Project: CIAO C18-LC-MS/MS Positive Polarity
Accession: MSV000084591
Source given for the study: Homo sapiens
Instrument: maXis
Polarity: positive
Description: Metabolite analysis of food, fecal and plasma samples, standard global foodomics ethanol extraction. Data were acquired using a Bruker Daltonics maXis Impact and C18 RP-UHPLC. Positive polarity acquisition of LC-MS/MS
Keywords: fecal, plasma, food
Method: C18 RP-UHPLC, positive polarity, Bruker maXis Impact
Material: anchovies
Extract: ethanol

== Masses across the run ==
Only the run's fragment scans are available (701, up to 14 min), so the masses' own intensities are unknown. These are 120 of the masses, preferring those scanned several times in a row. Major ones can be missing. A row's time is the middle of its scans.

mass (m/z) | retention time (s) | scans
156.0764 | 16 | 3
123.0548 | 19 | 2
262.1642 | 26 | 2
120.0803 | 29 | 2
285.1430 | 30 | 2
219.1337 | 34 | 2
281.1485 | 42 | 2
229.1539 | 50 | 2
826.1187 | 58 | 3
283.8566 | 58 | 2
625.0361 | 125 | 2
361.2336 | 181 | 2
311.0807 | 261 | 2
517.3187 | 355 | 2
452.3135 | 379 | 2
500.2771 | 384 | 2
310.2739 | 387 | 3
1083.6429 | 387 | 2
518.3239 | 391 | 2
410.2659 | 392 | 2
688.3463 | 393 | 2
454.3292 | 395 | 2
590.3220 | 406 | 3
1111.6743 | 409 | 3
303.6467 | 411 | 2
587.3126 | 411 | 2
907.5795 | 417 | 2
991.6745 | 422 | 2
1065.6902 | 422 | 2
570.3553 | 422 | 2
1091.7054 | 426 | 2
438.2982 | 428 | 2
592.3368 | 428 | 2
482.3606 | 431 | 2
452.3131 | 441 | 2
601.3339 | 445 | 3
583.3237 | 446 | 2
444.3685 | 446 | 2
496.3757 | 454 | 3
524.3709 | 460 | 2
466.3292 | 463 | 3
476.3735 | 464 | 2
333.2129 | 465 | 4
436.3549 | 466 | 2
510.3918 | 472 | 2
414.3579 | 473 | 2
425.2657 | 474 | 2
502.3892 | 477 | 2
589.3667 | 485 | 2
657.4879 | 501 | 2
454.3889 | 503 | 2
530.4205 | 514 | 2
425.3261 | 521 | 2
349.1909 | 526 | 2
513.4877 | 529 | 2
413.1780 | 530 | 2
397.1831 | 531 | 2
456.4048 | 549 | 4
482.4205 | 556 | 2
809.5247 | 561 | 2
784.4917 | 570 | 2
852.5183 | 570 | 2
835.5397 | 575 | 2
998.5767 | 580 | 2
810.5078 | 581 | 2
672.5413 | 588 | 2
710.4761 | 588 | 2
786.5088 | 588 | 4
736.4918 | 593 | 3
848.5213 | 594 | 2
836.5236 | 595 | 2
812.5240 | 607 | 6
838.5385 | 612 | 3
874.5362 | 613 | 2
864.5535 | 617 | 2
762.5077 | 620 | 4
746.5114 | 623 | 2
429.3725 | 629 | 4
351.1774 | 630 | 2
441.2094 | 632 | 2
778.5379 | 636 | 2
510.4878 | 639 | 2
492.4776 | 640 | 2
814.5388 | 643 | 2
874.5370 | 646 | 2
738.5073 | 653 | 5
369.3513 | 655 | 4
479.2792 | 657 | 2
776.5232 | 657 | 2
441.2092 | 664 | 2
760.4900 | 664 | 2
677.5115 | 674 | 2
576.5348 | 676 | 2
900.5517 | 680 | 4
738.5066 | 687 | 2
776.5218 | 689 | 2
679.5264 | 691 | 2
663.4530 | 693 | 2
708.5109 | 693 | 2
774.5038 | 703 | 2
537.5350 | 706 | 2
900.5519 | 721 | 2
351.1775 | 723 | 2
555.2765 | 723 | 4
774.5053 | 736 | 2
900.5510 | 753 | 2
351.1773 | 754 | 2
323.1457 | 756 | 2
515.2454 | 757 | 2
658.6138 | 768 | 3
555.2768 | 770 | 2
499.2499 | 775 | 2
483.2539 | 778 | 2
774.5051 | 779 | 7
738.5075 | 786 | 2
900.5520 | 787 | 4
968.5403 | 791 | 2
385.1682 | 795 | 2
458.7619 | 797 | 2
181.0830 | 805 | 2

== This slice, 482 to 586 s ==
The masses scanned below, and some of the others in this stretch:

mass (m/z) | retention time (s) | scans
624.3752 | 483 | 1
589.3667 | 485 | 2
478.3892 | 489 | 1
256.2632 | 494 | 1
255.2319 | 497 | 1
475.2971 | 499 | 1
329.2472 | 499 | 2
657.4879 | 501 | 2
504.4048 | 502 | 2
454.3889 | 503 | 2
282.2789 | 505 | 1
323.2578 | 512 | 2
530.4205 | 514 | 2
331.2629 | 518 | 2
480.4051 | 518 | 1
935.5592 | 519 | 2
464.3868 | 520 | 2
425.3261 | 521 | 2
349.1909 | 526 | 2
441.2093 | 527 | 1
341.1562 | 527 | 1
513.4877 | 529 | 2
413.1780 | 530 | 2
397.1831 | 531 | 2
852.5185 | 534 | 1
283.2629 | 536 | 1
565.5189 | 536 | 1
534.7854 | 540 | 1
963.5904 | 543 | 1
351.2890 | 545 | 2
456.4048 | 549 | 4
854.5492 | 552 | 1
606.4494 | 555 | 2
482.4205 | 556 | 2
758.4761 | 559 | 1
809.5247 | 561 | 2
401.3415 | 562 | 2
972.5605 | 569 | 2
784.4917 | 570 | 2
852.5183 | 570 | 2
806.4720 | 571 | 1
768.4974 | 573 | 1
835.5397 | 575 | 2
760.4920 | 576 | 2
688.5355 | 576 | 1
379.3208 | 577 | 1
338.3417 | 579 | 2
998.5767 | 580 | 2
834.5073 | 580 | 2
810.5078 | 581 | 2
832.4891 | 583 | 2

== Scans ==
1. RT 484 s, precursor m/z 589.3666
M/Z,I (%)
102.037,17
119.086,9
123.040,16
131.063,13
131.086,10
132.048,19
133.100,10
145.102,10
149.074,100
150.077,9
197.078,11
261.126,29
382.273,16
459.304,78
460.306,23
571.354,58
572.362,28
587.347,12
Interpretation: Losses from the precursor: H2O to 571.354. Small ions: 133.100 C10H13+, 119.086 C9H11+. Formula: undetermined. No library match.

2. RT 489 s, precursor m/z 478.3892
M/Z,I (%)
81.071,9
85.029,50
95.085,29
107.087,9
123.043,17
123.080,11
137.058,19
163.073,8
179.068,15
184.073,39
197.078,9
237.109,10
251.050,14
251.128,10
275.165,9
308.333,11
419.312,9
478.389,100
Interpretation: acylcarnitine; CAR 22:3; C29H51NO4; [M+H]+.
Peak assignments: 85.029 C4H5O2+ | 95.085 C7H11+ | 123.043 C7H7O2+ | 123.080 C8H11O+ | 251.128 C14H19O4+ | 478.389 C29H52NO4+ precursor

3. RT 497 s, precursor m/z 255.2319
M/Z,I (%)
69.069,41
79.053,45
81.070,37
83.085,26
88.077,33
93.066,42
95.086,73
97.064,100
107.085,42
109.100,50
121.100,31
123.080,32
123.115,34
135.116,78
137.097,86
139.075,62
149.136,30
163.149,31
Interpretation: Composition C16H31O2+; not identified further.
Peak assignments: 69.069 C5H9+ | 79.053 C6H7+ | 81.070 C6H9+ | 83.085 C6H11+ | 95.086 C7H11+ | 97.064 C6H9O+ | 107.085 C8H11+ | 109.100 C8H13+ | 123.080 C8H11O+ | 135.116 C10H15+ | 137.097 C9H13O+

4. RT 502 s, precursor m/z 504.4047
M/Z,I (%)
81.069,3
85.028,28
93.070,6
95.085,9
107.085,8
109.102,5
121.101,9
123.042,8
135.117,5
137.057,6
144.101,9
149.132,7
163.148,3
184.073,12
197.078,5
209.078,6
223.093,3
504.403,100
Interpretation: CAR 24:4, C31H53NO4, [M+H]+; acylcarnitine by its class-specific fragments.
Peak assignments: 81.069 C6H9+ | 85.028 C4H5O2+ | 93.070 C7H9+ | 95.085 C7H11+ | 107.085 C8H11+ | 121.101 C9H13+ | 135.117 C10H15+ | 144.101 C7H14NO2+ | 149.132 C11H17+ | 163.148 C12H19+ | 504.403 C31H54NO4+ precursor

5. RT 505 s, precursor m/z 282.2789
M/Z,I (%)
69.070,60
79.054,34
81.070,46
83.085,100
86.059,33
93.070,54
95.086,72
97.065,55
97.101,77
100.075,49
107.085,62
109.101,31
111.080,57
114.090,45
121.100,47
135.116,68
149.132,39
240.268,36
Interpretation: A weak lead: FA 18:1 amide, C18H35NO, [M+H]+.
Peak assignments: 69.070 C5H9+ | 79.054 C6H7+ | 81.070 C6H9+ | 83.085 C6H11+ | 86.059 C4H8NO+ | 93.070 C7H9+ | 95.086 C7H11+ | 97.065 C6H9O+ | 97.101 C7H13+ | 100.075 C5H10NO+ | 107.085 C8H11+ | 109.101 C8H13+ | 111.080 C7H11O+ | 114.090 C6H12NO+ | 121.100 C9H13+ | 135.116 C10H15+ | 149.132 C11H17+ | 240.268 C16H34N+

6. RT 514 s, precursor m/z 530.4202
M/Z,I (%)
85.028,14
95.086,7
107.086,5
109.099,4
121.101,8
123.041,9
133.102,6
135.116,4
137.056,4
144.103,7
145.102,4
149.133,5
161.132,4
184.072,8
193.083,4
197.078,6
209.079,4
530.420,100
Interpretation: Small ions: 161.132 C12H17+, 149.133 C11H17+, 121.101 C9H13+, 107.086 C8H11+, 85.028 C4H5O2+. Formula: undetermined. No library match.

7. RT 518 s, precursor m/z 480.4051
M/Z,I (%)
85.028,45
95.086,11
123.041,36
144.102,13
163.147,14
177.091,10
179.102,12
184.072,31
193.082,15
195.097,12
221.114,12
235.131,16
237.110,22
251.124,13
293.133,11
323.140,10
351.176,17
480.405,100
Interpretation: Small ions: 144.102 C7H14NO2+, 85.028 C4H5O2+. Formula: undetermined. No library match.

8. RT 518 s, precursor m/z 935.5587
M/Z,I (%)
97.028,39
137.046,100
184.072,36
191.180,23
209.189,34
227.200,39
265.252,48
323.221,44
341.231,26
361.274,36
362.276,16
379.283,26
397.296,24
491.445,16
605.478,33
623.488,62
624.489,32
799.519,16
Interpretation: Small ions: 97.028 C5H5O2+. Formula: undetermined. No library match.

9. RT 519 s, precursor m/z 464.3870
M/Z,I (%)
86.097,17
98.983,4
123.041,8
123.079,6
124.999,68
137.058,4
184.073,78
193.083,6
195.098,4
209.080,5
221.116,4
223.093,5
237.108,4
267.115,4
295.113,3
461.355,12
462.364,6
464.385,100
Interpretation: Tentative composition C25H55NO4P+.
Structure candidates, most likely first: CC(C)CCCC(C)CCCC(C)CCCC(C)CCOP(=O)([O-])OCC[N+](C)(C)C as [M+H]+ (0.07) | 2-[hydroxy(icosoxy)phosphoryl]oxyethyl-trimethylazanium, CCCCCCCCCCCCCCCCCCCCOP(=O)(O)OCC[N+](C)(C)C as [M+H]+ (0.04) | other (0.89)
Peak assignments: 86.097 C5H12N+ | 124.999 C2H6O4P+ | 464.385 C25H55NO4P+ precursor

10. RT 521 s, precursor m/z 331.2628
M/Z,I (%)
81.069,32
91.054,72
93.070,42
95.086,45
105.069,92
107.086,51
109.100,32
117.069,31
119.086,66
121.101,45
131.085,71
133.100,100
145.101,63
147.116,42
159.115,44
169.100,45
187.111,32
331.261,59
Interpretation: Ion C22H35O2+, likely [M+H]+ of C22H34O2; structure open. Class: Fatty Acyls.
Peak assignments: 81.069 C6H9+ | 91.054 C7H7+ | 93.070 C7H9+ | 95.086 C7H11+ | 105.069 C8H9+ | 107.086 C8H11+ | 109.100 C8H13+ | 117.069 C9H9+ | 119.086 C9H11+ | 121.101 C9H13+ | 131.085 C10H11+ | 133.100 C10H13+ | 145.101 C11H13+ | 147.116 C11H15+ | 169.100 C13H13+ | 187.111 C13H15O+ | 331.261 C22H35O2+ precursor

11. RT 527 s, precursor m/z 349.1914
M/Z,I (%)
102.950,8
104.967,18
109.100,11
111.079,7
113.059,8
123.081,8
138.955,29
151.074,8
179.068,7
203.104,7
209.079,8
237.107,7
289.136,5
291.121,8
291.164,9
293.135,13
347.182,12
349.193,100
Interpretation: Small ions: 113.059 C6H9O2+, 109.100 C8H13+. Formula: undetermined. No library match.

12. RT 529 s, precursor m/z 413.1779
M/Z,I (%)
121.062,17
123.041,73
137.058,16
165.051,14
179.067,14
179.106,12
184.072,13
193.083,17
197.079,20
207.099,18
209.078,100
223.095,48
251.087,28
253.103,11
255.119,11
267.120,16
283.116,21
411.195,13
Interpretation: Ion C18H30NaO9+, likely [M+Na]+ of C18H30O9; structure open.
Peak assignments: 121.062 C6H10NaO+ | 123.041 C5H8NaO2+ | 137.058 C6H10NaO2+ | 165.051 C7H10NaO3+ | 179.067 C8H12NaO3+ | 179.106 C11H15O2+ | 193.083 C9H14NaO3+ | 197.079 C8H14NaO4+ | 207.099 C10H16NaO3+ | 209.078 C9H14NaO4+ | 223.095 C12H15O4+ | 253.103 C11H18NaO5+ | 255.119 C11H20NaO5+ | 267.120 C12H20NaO5+ | 283.116 C14H19O6+

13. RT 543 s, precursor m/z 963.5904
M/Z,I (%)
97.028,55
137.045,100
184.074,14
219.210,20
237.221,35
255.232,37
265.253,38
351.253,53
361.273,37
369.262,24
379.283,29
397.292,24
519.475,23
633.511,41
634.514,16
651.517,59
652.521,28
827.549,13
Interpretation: Small ions: 137.045 C5H5N4O+. Formula: undetermined. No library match.

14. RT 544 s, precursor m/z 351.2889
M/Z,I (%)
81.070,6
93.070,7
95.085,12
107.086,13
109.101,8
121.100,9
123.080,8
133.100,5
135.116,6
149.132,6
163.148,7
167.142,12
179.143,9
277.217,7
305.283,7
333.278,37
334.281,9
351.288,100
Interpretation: Tentatively 3,4-Dimethyl-5-pentyl-2-furanundecanoic acid, CCCCCc1oc(CCCCCCCCCCC(=O)O)c(C)c1C or a related isomer (C22H38O3, [M+H]+).
Structure candidates for C22H38O3 [M+H]+, most likely first: 3,4-Dimethyl-5-pentyl-2-furanundecanoic acid, CCCCCc1oc(CCCCCCCCCCC(=O)O)c(C)c1C (0.41) | 11-(5-hexyl-4-methylfuran-2-yl)undecanoic acid, CCCCCCc1oc(CCCCCCCCCCC(=O)O)cc1C (0.04) | other (0.55)
Peak assignments: 81.070 C6H9+ | 93.070 C7H9+ | 95.085 C7H11+ | 107.086 C8H11+ | 109.101 C8H13+ | 121.100 C9H13+ | 123.080 C8H11O+ | 133.100 C10H13+ | 135.116 C10H15+ | 149.132 C11H17+ | 163.148 C12H19+ | 167.142 C11H19O+ | 179.143 C12H19O+ | 305.283 C21H37O+ | 333.278 C22H37O2+ | 351.288 C22H39O3+ precursor

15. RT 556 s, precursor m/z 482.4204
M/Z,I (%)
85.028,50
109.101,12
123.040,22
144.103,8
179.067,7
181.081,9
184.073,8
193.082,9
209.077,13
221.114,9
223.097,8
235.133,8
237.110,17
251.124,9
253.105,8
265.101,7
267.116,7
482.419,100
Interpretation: Small ions: 109.101 C8H13+, 85.028 C4H5O2+. Formula: undetermined. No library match.

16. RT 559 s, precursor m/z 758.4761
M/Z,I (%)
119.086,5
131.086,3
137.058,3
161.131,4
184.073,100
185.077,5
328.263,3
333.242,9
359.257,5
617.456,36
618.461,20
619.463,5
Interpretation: Tentative composition C43H69NO8P+. Class: Glycerophospholipids.
Peak assignments: 119.086 C9H11+ | 161.131 C12H17+ | 333.242 C21H33O3+ | 359.257 C23H35O3+ | 617.456 C41H61O4+ | 618.461 C37H65NO4P+

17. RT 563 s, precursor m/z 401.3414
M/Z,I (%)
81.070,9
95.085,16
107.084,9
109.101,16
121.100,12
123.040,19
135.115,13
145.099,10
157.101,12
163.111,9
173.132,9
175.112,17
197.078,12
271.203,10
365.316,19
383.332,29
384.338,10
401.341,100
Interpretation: Composition C27H45O2+; not identified further.

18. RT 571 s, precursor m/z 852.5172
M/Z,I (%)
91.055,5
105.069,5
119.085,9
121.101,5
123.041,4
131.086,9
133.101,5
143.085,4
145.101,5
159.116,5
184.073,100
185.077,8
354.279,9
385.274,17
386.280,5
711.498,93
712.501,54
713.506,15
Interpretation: Tentative composition C49H75NO9P+.
Peak assignments: 91.055 C7H7+ | 105.069 C8H9+ | 119.085 C9H11+ | 121.101 C9H13+ | 131.086 C10H11+ | 133.101 C10H13+ | 143.085 C11H11+ | 145.101 C11H13+ | 159.116 C12H15+ | 354.279 C24H36NO+ | 385.274 C25H37O3+ | 711.498 C47H67O5+

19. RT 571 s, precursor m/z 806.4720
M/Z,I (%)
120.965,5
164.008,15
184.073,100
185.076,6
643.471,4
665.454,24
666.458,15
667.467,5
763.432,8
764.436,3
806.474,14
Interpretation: Composition C45H70NNaO8P+; not identified further. Class: Glycerophospholipids.
Peak assignments: 164.008 C2H8NNaO4P+ | 666.458 C39H66NNaO4P+ | 806.474 C45H70NNaO8P+ precursor

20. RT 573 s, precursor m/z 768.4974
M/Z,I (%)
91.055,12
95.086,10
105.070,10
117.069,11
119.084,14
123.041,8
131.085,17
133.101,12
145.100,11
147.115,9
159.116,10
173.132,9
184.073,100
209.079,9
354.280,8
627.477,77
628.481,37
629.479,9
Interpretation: Tentative composition C45H71NO7P+.
Peak assignments: 91.055 C7H7+ | 95.086 C7H11+ | 105.070 C8H9+ | 117.069 C9H9+ | 131.085 C10H11+ | 133.101 C10H13+ | 145.100 C11H13+ | 147.115 C11H15+ | 159.116 C12H15+ | 173.132 C13H17+ | 627.477 C43H63O3+

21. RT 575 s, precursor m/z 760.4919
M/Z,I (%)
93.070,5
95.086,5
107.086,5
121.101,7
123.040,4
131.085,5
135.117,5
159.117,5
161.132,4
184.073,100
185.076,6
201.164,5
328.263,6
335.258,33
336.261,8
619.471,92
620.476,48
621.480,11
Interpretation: Composition C43H71NO8P+; not identified further. Class: Glycerophospholipids.
Peak assignments: 93.070 C7H9+ | 95.086 C7H11+ | 107.086 C8H11+ | 121.101 C9H13+ | 131.085 C10H11+ | 135.117 C10H15+ | 159.117 C12H15+ | 161.132 C12H17+ | 201.164 C15H21+ | 328.263 C22H34NO+ | 335.258 C21H35O3+ | 619.471 C41H63O4+

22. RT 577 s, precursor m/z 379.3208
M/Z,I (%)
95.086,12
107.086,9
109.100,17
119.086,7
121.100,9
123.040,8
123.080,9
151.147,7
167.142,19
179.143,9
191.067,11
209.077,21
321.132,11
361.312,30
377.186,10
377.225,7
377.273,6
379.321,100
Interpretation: Tentative composition C24H43O3+.

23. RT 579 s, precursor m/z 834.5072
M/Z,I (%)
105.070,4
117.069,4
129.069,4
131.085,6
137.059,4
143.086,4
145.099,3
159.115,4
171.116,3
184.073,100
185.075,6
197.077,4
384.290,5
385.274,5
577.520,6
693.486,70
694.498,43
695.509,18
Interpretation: Losses from the precursor: C2H8NO4P to 693.486. Small ions: 131.085 C10H11+. Formula: undetermined. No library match.

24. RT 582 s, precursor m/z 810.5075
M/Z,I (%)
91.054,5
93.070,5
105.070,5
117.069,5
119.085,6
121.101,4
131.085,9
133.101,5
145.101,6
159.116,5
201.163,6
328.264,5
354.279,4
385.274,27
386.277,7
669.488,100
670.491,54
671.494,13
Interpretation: Lipid: PE 42:11 (C47H72NO8P, [M+H]+).
Peak assignments: 91.054 C7H7+ | 93.070 C7H9+ | 105.070 C8H9+ | 117.069 C9H9+ | 119.085 C9H11+ | 131.085 C10H11+ | 133.101 C10H13+ | 145.101 C11H13+ | 159.116 C12H15+ | 201.163 C15H21+ | 328.264 C22H34NO+ | 385.274 C25H37O3+ | 669.488 C45H65O4+

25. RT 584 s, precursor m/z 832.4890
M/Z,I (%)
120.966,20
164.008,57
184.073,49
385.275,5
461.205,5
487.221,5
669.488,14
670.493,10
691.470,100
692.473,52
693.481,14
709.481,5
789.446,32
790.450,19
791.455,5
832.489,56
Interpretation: Elutes with scan 24, and the two masses fit one molecule, C47H72NO8P, as [M+H]+ there and [M+Na]+ here. That would make the ion C47H72NNaO8P+.
Peak assignments: 164.008 C2H8NNaO4P+ | 461.205 C23H35NaO6P+ | 669.488 C45H65O4+ | 789.446 C45H67NaO8P+ | 790.450 C45H68NaO8P+• | 832.489 C47H72NNaO8P+ precursor

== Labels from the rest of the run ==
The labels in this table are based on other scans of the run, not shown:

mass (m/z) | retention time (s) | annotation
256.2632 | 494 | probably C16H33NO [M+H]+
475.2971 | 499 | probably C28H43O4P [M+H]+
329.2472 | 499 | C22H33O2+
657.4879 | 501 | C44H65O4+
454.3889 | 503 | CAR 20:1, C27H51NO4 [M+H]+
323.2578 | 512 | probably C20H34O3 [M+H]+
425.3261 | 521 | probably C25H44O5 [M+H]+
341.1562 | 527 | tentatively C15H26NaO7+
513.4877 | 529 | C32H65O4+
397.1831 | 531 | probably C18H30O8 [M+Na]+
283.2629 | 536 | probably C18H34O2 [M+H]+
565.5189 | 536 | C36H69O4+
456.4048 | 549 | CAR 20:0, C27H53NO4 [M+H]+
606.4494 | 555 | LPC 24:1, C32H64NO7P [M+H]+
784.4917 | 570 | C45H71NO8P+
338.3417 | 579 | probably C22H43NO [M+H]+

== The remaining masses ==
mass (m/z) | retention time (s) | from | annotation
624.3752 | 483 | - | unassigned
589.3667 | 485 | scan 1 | unassigned
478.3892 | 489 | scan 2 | CAR 22:3, C29H51NO4 [M+H]+
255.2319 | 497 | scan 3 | C16H31O2+
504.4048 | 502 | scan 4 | CAR 24:4, C31H53NO4 [M+H]+
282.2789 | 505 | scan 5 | tentatively FA 18:1 amide, C18H35NO [M+H]+, usually a lab contaminant
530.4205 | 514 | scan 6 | unassigned
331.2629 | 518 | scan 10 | probably C22H34O2 [M+H]+
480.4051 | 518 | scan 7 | unassigned
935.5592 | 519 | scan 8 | unassigned
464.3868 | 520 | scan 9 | tentatively C25H55NO4P+
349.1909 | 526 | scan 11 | unassigned
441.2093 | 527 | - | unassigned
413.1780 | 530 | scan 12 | probably C18H30O9 [M+Na]+
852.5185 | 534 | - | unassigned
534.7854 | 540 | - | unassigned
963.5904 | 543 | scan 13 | unassigned
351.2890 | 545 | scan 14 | tentatively 3,4-Dimethyl-5-pentyl-2-furanundecanoic acid or an isomer, C22H38O3 [M+H]+
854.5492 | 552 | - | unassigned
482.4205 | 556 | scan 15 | unassigned
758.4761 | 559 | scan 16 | tentatively C43H69NO8P+
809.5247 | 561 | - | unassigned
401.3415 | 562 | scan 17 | probably C27H45O2+
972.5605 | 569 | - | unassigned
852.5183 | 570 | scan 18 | tentatively C49H75NO9P+
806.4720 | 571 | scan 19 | C45H70NNaO8P+
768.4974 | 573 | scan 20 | tentatively C45H71NO7P+
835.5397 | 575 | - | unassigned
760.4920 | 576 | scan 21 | C43H71NO8P+
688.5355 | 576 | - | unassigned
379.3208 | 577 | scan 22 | tentatively C24H43O3+
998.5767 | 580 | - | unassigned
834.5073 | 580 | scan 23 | unassigned
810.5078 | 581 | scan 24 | PE 42:11, C47H72NO8P [M+H]+
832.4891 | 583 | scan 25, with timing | probably [M+Na]+ of the molecule that gives 810.5078 (PE 42:11)

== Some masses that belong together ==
- At 581 s, 2 masses probably come from one molecule, PE 42:11 (C47H72NO8P): 810.5078 [M+H]+ and 832.4891 [M+Na]+.